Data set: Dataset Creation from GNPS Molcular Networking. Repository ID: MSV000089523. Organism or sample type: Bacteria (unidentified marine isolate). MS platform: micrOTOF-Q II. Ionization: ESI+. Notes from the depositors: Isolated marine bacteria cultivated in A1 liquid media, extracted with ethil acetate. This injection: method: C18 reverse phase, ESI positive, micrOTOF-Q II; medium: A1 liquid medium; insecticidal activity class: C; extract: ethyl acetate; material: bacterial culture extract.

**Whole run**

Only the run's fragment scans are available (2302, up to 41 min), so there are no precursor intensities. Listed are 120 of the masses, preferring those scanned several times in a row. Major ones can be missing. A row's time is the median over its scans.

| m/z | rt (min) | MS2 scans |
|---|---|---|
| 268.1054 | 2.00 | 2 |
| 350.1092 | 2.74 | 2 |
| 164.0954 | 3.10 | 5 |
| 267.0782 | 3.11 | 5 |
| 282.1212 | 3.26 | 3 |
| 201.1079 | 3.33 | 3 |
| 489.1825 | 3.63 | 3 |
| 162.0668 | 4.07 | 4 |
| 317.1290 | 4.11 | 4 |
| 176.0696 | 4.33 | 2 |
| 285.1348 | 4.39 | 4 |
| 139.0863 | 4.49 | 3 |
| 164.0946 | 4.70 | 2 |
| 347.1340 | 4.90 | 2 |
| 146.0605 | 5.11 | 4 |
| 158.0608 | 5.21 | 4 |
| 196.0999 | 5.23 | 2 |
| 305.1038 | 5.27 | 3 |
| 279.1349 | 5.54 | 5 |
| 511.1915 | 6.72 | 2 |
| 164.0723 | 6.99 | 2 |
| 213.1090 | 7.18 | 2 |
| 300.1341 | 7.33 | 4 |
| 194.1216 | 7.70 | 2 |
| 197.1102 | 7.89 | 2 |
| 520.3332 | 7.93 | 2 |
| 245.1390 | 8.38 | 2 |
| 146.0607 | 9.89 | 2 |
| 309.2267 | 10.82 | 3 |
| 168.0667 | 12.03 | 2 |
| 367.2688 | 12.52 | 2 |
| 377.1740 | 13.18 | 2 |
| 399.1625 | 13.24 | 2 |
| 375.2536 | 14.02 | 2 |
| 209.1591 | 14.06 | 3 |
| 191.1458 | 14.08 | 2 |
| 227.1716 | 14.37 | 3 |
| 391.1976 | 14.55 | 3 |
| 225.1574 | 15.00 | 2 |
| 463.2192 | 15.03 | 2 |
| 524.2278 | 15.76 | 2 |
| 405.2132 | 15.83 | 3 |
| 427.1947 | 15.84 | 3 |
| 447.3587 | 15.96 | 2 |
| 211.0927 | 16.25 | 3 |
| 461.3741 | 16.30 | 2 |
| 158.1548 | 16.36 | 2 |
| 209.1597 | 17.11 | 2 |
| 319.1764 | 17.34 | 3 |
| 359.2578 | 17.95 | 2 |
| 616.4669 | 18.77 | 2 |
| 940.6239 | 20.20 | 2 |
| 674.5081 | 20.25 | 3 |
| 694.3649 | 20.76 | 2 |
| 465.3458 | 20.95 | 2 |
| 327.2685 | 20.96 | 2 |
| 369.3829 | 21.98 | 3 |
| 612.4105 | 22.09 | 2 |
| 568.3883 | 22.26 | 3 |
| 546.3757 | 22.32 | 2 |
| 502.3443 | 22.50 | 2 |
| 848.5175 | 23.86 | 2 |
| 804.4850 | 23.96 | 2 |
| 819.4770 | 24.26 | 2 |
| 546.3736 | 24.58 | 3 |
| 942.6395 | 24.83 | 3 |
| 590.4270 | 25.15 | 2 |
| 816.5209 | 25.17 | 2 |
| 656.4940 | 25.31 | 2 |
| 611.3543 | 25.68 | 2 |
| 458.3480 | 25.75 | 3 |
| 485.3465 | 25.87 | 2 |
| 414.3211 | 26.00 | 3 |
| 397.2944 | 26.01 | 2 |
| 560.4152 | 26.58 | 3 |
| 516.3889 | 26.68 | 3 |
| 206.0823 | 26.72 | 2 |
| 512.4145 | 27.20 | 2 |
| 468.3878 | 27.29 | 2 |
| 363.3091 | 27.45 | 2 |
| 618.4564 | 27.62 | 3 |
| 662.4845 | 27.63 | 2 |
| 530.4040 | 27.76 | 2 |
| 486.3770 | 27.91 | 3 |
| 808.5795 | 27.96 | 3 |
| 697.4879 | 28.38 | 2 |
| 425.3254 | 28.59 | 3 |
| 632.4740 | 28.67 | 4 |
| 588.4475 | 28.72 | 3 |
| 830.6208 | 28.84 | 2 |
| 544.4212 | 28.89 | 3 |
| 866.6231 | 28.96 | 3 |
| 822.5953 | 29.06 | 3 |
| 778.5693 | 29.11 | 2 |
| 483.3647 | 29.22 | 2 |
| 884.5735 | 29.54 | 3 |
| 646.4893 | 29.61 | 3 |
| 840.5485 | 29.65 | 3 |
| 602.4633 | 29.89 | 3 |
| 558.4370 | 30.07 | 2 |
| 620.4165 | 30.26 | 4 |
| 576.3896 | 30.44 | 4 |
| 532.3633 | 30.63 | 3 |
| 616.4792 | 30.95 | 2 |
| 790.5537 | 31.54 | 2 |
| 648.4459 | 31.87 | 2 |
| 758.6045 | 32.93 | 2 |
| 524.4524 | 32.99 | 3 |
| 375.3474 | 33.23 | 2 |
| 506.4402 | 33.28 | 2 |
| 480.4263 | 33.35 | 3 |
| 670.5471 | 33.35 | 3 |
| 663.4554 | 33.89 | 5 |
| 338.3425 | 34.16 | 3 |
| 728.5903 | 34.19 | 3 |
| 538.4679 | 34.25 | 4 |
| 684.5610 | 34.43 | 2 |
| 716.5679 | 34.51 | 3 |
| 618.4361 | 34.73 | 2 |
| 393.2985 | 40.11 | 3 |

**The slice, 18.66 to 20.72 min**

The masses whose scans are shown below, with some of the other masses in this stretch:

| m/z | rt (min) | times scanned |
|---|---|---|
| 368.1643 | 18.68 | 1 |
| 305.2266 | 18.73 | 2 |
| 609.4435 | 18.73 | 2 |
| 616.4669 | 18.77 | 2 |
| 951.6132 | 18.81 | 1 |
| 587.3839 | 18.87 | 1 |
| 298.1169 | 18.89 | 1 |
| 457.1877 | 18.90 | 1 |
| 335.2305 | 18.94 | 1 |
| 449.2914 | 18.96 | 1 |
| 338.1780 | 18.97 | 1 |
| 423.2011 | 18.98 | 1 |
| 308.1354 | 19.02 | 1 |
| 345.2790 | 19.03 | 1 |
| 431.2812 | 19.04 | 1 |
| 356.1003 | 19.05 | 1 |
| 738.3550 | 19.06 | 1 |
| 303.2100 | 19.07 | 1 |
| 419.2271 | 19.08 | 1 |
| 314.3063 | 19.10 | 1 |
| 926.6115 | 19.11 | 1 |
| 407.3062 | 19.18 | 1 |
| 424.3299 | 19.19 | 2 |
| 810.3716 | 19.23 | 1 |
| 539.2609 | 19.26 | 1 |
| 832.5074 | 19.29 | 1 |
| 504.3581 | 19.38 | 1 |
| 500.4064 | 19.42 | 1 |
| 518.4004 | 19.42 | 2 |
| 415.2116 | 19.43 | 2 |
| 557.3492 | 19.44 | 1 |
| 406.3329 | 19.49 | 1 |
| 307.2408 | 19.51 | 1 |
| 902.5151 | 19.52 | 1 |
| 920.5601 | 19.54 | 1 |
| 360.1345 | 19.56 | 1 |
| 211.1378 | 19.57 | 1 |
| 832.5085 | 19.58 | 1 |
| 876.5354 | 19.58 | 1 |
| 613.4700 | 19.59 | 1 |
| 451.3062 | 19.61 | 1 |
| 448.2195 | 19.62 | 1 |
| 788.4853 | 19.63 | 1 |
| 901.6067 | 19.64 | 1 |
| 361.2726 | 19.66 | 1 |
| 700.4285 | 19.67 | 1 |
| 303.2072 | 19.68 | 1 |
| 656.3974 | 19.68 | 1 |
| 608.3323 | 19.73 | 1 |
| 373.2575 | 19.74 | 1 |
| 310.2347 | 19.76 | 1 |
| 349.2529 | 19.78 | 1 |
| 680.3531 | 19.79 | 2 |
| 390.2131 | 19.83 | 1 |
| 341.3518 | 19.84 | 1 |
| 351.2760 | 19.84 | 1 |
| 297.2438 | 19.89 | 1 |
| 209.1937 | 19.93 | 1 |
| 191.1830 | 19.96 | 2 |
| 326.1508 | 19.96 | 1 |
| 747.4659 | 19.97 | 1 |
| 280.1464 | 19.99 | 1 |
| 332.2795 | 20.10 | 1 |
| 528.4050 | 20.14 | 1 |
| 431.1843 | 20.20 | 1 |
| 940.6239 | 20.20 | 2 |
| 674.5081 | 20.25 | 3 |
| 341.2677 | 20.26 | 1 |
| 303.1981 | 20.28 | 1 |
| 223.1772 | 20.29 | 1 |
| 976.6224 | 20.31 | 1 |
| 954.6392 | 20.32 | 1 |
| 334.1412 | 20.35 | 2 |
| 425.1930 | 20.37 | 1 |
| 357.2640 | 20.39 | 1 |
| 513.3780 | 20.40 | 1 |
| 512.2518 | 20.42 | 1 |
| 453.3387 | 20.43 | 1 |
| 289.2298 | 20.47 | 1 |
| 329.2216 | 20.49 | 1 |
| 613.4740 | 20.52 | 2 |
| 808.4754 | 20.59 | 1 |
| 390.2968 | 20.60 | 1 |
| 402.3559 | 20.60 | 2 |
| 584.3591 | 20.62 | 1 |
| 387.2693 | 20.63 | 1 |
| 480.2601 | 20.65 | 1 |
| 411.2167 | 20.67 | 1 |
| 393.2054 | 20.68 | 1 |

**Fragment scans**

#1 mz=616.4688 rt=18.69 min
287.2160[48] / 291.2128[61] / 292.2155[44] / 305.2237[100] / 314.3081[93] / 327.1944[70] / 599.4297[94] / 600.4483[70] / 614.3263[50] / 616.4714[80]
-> Formula candidates: C34H67NO6P+ 0.16.

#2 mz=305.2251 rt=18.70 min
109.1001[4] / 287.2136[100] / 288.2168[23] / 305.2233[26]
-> Formula candidates: C16H34O3P+ 0.47; C18H29N2O2+ 0.38; C15H33N2O2S+ 0.08. Neutral losses: H2O to 287.2136.

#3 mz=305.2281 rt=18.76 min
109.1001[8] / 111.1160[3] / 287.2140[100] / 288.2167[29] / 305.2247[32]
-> Formula candidates: C15H33N2O2S+ 0.22. Neutral losses: H2O to 287.2140.

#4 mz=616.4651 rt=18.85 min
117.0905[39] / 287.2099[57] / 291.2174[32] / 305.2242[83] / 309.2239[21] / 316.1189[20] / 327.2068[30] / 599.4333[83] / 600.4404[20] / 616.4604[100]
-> Formula candidates: C34H67NO6P+ 0.12. Neutral losses: NH3 to 599.4333.

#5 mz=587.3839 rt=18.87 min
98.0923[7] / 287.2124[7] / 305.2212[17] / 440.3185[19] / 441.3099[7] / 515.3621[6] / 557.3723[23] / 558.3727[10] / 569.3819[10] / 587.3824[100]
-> Neutral losses: CH2O to 557.3723.

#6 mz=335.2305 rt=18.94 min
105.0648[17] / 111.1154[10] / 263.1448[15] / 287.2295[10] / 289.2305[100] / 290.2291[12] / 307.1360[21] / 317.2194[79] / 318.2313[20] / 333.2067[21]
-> Neutral losses: H2O to 317.2194. By mass alone: 111.1154 C8H15+.

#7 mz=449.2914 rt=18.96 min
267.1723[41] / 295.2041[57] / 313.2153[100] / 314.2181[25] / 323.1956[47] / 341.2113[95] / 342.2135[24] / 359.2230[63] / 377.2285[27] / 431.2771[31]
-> Formula candidates: C27H37N4O2+ 0.24. Neutral losses: H2O to 431.2771.

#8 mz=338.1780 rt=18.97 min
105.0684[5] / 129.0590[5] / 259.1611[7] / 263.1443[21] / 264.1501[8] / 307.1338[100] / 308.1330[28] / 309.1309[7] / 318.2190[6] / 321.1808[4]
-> Formula candidates: C18H28NO3S+ 0.51. If right, neutral C18H27NO3S, [M+H]+. Under C18H28NO3S+: assigned ions: 308.1330 C16H22NO3S+, 307.1338 C17H23O3S+, 263.1443 C16H23OS+, 105.0684 C8H9+. Neutral losses: CH5N to 307.1338, C2H5NO2 to 263.1443.

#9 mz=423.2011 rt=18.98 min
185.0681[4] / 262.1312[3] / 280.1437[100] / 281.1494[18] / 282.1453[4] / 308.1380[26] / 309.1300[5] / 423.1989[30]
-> C23H27N4O4+; most likely C23H26N4O4 as [M+H]+. No structure assigned.
Fragment ions:
  m/z 280.1437 C17H18N3O+
  m/z 308.1380 C18H18N3O2+
  m/z 309.1300 C17H17N4O2+
  m/z 423.1989 C23H27N4O4+ precursor
Candidates for C23H26N4O4 [M+H]+, with the chance of each:
  0.18 CCC(C)C(NC(=O)c1cc2c(cn1)[nH]c1ccccc12)C(=O)N1CCCC1C(=O)O
  0.15 CC(C)CC(NC(=O)c1cc2c(cn1)[nH]c1ccccc12)C(=O)N1CCCC1C(=O)O
  0.67 none of these

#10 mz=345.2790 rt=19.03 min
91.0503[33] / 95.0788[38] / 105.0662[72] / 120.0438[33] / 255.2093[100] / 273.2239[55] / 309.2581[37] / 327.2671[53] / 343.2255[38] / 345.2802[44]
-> Ion formula probably C23H37O2+. Much of the strong signal is not assigned to this ion.

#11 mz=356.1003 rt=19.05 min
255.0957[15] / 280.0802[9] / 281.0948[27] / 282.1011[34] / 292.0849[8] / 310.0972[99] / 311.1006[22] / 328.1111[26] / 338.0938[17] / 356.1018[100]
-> C21H14N3O3+; most likely C21H13N3O3 as [M+H]+. No structure assigned.
Fragment ions:
  m/z 282.1011 C19H12N3+ loss of C2H2O3
  m/z 310.0972 C20H12N3O+ loss of CH2O2
  m/z 338.0938 C21H12N3O2+ loss of H2O
  m/z 356.1018 C21H14N3O3+ precursor
Candidates for C21H13N3O3 [M+H]+, with the chance of each:
  0.33 O=C(O)c1cc2c([nH]c3ccccc32)c(=O)c(-c2c[nH]c3ccccc23)n1
  0.04 Pityriacitrin B, O=C(O)c1cc2c([nH]c3ccccc32)c(C(=O)c2c[nH]c3ccccc23)n1
  0.63 none of these

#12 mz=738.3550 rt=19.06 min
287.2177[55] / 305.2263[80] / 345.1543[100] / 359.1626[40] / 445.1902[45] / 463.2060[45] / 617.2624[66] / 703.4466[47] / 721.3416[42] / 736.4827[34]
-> Formula candidates: C33H56NO17+ 0.24.

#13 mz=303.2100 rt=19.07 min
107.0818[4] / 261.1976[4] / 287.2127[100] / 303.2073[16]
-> Formula candidates: C16H32O3P+ 0.55; C18H27N2O2+ 0.44. If right, neutral C16H31O3P, [M+H]+.

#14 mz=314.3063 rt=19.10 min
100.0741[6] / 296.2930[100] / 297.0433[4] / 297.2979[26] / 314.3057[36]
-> C19H40NO2+; most likely C19H39NO2 as [M+H]+. No structure assigned.
Fragment ions:
  m/z 100.0741 C5H10NO+
  m/z 296.2930 C19H38NO+ loss of H2O
  m/z 314.3057 C19H40NO2+ precursor

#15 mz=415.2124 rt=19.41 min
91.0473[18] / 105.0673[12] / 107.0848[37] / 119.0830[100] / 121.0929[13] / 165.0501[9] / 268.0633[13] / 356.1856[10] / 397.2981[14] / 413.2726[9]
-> Ion formula probably C24H31O6+. Much of the strong signal is not assigned to this ion.

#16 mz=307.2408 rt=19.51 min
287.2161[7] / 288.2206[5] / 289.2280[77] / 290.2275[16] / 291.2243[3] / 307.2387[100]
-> Ion formula probably C16H36O3P+.

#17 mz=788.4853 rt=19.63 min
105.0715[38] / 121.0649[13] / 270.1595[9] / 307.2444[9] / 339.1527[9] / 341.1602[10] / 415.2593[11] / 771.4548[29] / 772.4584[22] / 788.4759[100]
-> Neutral losses: NH3 to 771.4548.

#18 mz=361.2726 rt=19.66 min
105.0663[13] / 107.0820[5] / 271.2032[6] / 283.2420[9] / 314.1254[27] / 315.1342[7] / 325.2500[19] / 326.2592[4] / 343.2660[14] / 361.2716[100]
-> Neutral losses: 2 H2O to 325.2500.

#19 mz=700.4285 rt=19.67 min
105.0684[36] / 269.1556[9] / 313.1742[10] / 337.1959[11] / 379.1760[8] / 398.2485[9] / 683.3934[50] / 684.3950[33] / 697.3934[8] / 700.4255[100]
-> Formula candidates: C36H62NO12+ 0.21. Neutral losses: NH3 to 683.3934.

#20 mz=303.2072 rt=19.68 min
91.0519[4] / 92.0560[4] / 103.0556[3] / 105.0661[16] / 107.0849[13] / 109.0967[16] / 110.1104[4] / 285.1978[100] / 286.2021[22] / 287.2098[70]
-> C18H27N2O2+ fits the precursor's mass; [M+H]+ of C18H26N2O2. Structure not assigned.
Fragment ions:
  m/z 91.0519 C7H7+
  m/z 105.0661 C3H9N2O2+
  m/z 107.0849 C8H11+
  m/z 285.1978 C18H25N2O+ loss of H2O

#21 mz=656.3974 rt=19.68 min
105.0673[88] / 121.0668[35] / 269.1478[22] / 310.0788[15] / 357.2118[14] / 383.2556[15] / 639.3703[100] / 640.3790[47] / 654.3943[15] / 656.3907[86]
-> Neutral losses: NH3 to 639.3703.

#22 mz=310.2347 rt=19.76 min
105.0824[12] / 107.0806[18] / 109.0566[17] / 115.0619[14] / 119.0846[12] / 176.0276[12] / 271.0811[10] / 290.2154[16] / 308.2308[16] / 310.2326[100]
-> Ion formula probably C16H33NNaO3+. Another ion of the same compound would help confirm this.

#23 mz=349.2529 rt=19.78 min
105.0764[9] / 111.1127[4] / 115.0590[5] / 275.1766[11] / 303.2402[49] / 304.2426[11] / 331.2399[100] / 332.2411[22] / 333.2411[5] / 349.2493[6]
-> Formula candidates: C20H33N2O3+ 0.49. Neutral losses: H2O to 331.2399.

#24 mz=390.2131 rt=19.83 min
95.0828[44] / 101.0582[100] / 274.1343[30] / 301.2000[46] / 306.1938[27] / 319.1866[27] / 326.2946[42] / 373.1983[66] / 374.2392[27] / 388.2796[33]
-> Unknown.

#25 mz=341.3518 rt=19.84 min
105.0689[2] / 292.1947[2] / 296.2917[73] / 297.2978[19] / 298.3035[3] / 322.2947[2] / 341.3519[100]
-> Ion formula probably C21H45N2O+. This scan alone may not settle the call.
Fragment ions:
  m/z 296.2917 C19H38NO+ loss of C2H7N
  m/z 341.3519 C21H45N2O+ precursor
Candidates for C21H44N2O [M+H]+, with the chance of each:
  0.09 N-[3-(dimethylamino)propyl]hexadecanamide, CCCCCCCCCCCCCCCC(=O)NCCCN(C)C
  0.06 N-[2-(dimethylamino)ethyl]heptadecanamide, CCCCCCCCCCCCCCCCC(=O)NCCN(C)C
  0.03 N-[2-(dimethylamino)ethyl]-N-methylhexadecanamide, CCCCCCCCCCCCCCCC(=O)N(C)CCN(C)C
  0.82 none of these

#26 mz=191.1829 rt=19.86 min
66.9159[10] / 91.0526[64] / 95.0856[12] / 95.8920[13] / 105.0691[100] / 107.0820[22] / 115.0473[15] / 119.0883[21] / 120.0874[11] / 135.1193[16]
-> Neutral losses: C4H8 to 135.1193.

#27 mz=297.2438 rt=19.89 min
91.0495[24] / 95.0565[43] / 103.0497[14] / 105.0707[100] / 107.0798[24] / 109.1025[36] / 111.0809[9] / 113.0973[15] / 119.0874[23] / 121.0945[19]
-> Ion formula probably C18H33O3+.
Fragment ions:
  m/z 105.0707 C8H9+
  m/z 109.1025 C8H13+
  m/z 111.0809 C7H11O+
  m/z 113.0973 C7H13O+

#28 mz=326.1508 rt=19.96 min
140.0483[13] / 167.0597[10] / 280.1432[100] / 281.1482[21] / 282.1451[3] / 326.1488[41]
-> C18H20N3O3+; most likely C18H19N3O3 as [M+H]+. No structure assigned.
Fragment ions:
  m/z 140.0483 C10H6N+
  m/z 167.0597 C11H7N2+
  m/z 280.1432 C17H18N3O+ loss of CH2O2
  m/z 326.1488 C18H20N3O3+ precursor
Candidates for C18H19N3O3 [M+H]+, with the chance of each:
  0.09 CC(C)CC(NC(=O)c1cc2c(cn1)[nH]c1ccccc12)C(=O)O
  0.05 CCC(C)C(NC(=O)c1cc2c(cn1)[nH]c1ccccc12)C(=O)O
  0.86 none of these

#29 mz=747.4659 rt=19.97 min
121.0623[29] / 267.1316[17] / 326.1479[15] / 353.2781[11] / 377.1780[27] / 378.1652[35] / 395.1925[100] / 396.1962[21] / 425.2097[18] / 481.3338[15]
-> Unknown.

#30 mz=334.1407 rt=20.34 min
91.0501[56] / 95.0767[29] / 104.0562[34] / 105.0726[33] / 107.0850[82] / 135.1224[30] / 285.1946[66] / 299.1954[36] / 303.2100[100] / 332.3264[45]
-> Not annotated.

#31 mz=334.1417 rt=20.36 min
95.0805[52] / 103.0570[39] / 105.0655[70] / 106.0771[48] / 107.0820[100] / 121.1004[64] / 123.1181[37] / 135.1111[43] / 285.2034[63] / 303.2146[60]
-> By mass alone: 123.1181 C9H15+.

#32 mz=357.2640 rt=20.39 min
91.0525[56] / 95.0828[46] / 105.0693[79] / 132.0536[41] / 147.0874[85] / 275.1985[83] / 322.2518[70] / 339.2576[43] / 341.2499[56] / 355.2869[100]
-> Unassigned.

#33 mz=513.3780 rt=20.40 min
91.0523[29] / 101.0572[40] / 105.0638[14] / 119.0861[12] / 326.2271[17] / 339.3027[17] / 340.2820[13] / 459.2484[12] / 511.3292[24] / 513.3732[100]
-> By mass alone: 105.0638 C3H9N2O2+.

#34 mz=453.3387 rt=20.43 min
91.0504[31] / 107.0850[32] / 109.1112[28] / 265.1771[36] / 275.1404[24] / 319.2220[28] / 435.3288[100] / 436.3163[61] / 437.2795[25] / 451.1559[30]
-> Formula candidates: C24H45N4O4+ 0.09. Neutral losses: H2O to 435.3288.

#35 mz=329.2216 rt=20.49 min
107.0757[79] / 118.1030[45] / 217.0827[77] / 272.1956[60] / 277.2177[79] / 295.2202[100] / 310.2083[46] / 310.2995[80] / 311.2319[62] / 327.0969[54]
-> No annotation.

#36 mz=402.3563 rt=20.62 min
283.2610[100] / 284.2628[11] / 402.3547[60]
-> Likely 2-hexadecanoyloxyethyl-bis(2-hydroxyethyl)-methylazanium, CCCCCCCCCCCCCCCC(=O)OCC[N+](C)(CCO)CCO or a close isomer (C23H48NO4, [M]+).
Fragment ions:
  m/z 283.2610 C18H35O2+
  m/z 402.3547 C23H48NO4+ precursor

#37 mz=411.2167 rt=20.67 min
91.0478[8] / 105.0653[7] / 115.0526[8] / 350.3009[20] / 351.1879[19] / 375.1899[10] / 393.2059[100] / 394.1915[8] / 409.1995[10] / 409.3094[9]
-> Formula candidates: C23H28FN4O2+ 0.80. If right, neutral C23H27FN4O2, [M+H]+. Under C23H28FN4O2+: fragments: 394.1915 C23H25FN3O2+, 393.2059 C23H26FN4O+, 351.1879 C22H24FN2O+, 115.0526 C9H7+, 105.0653 C3H9N2O2+. Neutral losses: H2O to 393.2059.

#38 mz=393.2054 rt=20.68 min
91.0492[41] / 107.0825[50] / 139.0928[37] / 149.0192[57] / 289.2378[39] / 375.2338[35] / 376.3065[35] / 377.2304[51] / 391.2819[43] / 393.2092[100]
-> Unknown.

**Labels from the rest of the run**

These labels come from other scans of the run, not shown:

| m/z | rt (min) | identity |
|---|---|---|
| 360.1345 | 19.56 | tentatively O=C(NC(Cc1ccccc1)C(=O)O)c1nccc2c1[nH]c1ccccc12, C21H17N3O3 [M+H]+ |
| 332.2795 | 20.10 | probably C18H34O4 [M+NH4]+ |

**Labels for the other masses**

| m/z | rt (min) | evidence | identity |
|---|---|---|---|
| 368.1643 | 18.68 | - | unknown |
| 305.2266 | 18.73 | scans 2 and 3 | unknown |
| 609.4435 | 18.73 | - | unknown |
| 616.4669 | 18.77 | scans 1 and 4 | unknown |
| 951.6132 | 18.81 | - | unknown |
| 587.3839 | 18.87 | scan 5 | unknown |
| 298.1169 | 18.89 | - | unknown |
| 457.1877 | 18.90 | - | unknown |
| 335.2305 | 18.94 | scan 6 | unknown |
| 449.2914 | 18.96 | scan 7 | unknown |
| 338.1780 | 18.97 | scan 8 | unknown |
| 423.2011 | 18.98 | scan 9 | probably C23H26N4O4 [M+H]+ |
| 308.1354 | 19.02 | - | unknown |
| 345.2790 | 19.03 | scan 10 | tentatively C23H37O2+ (the spectrum may be mixed) |
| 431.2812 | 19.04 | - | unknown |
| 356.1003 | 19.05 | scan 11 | probably C21H13N3O3 [M+H]+ |
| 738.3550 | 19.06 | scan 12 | unknown |
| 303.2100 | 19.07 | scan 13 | unknown |
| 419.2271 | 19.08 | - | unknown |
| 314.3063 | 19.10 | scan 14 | probably C19H39NO2 [M+H]+ |
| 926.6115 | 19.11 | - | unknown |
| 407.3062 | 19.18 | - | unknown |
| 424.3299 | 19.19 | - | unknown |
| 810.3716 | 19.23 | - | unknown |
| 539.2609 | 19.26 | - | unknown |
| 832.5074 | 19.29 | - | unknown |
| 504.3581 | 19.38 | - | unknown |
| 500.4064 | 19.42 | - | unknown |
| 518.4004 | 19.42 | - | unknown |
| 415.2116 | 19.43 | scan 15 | tentatively C24H31O6+ (the spectrum may be mixed) |
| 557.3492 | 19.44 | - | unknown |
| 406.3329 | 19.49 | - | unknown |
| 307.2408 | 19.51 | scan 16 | tentatively C16H36O3P+ |
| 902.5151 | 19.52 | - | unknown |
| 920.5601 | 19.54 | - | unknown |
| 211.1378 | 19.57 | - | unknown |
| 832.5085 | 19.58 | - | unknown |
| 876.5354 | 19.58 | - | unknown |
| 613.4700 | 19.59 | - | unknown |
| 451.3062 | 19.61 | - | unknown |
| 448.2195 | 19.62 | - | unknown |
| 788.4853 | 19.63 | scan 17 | unknown |
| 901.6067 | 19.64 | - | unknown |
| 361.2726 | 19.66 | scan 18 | unknown |
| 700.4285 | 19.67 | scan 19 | unknown |
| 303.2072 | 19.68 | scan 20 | probably C18H26N2O2 [M+H]+ |
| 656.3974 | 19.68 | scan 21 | unknown |
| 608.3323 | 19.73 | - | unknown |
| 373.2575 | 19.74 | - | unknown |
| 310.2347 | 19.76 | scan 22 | tentatively C16H33NNaO3+ |
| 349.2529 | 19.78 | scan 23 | unknown |
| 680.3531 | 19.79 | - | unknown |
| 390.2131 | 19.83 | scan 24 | unknown |
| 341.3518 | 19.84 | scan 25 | tentatively C21H45N2O+ |
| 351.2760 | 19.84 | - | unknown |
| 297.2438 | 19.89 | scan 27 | tentatively C18H33O3+ |
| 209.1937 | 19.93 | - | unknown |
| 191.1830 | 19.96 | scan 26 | unknown |
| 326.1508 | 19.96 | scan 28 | probably C18H19N3O3 [M+H]+ |
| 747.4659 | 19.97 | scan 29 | unknown |
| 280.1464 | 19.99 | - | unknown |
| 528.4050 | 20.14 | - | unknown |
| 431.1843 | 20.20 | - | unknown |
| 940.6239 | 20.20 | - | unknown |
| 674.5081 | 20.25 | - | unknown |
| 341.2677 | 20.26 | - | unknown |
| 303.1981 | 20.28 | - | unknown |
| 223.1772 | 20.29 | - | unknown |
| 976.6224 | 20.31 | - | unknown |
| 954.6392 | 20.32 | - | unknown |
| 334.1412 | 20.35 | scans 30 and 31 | unknown |
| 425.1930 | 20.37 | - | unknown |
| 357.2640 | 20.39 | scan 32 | unknown |
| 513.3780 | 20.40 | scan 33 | unknown |
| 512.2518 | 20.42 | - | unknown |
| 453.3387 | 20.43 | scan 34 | unknown |
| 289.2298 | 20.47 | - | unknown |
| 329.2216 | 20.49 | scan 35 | unknown |
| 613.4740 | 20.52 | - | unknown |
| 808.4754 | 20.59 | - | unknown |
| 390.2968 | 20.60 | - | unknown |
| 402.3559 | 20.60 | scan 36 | likely 2-hexadecanoyloxyethyl-bis(2-hydroxyethyl)-methylazanium or an isomer, C23H48NO4 [M]+, usually a lab contaminant |
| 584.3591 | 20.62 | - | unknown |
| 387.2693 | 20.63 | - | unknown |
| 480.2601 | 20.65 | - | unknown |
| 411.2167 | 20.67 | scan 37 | unknown |
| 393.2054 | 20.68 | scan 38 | unknown |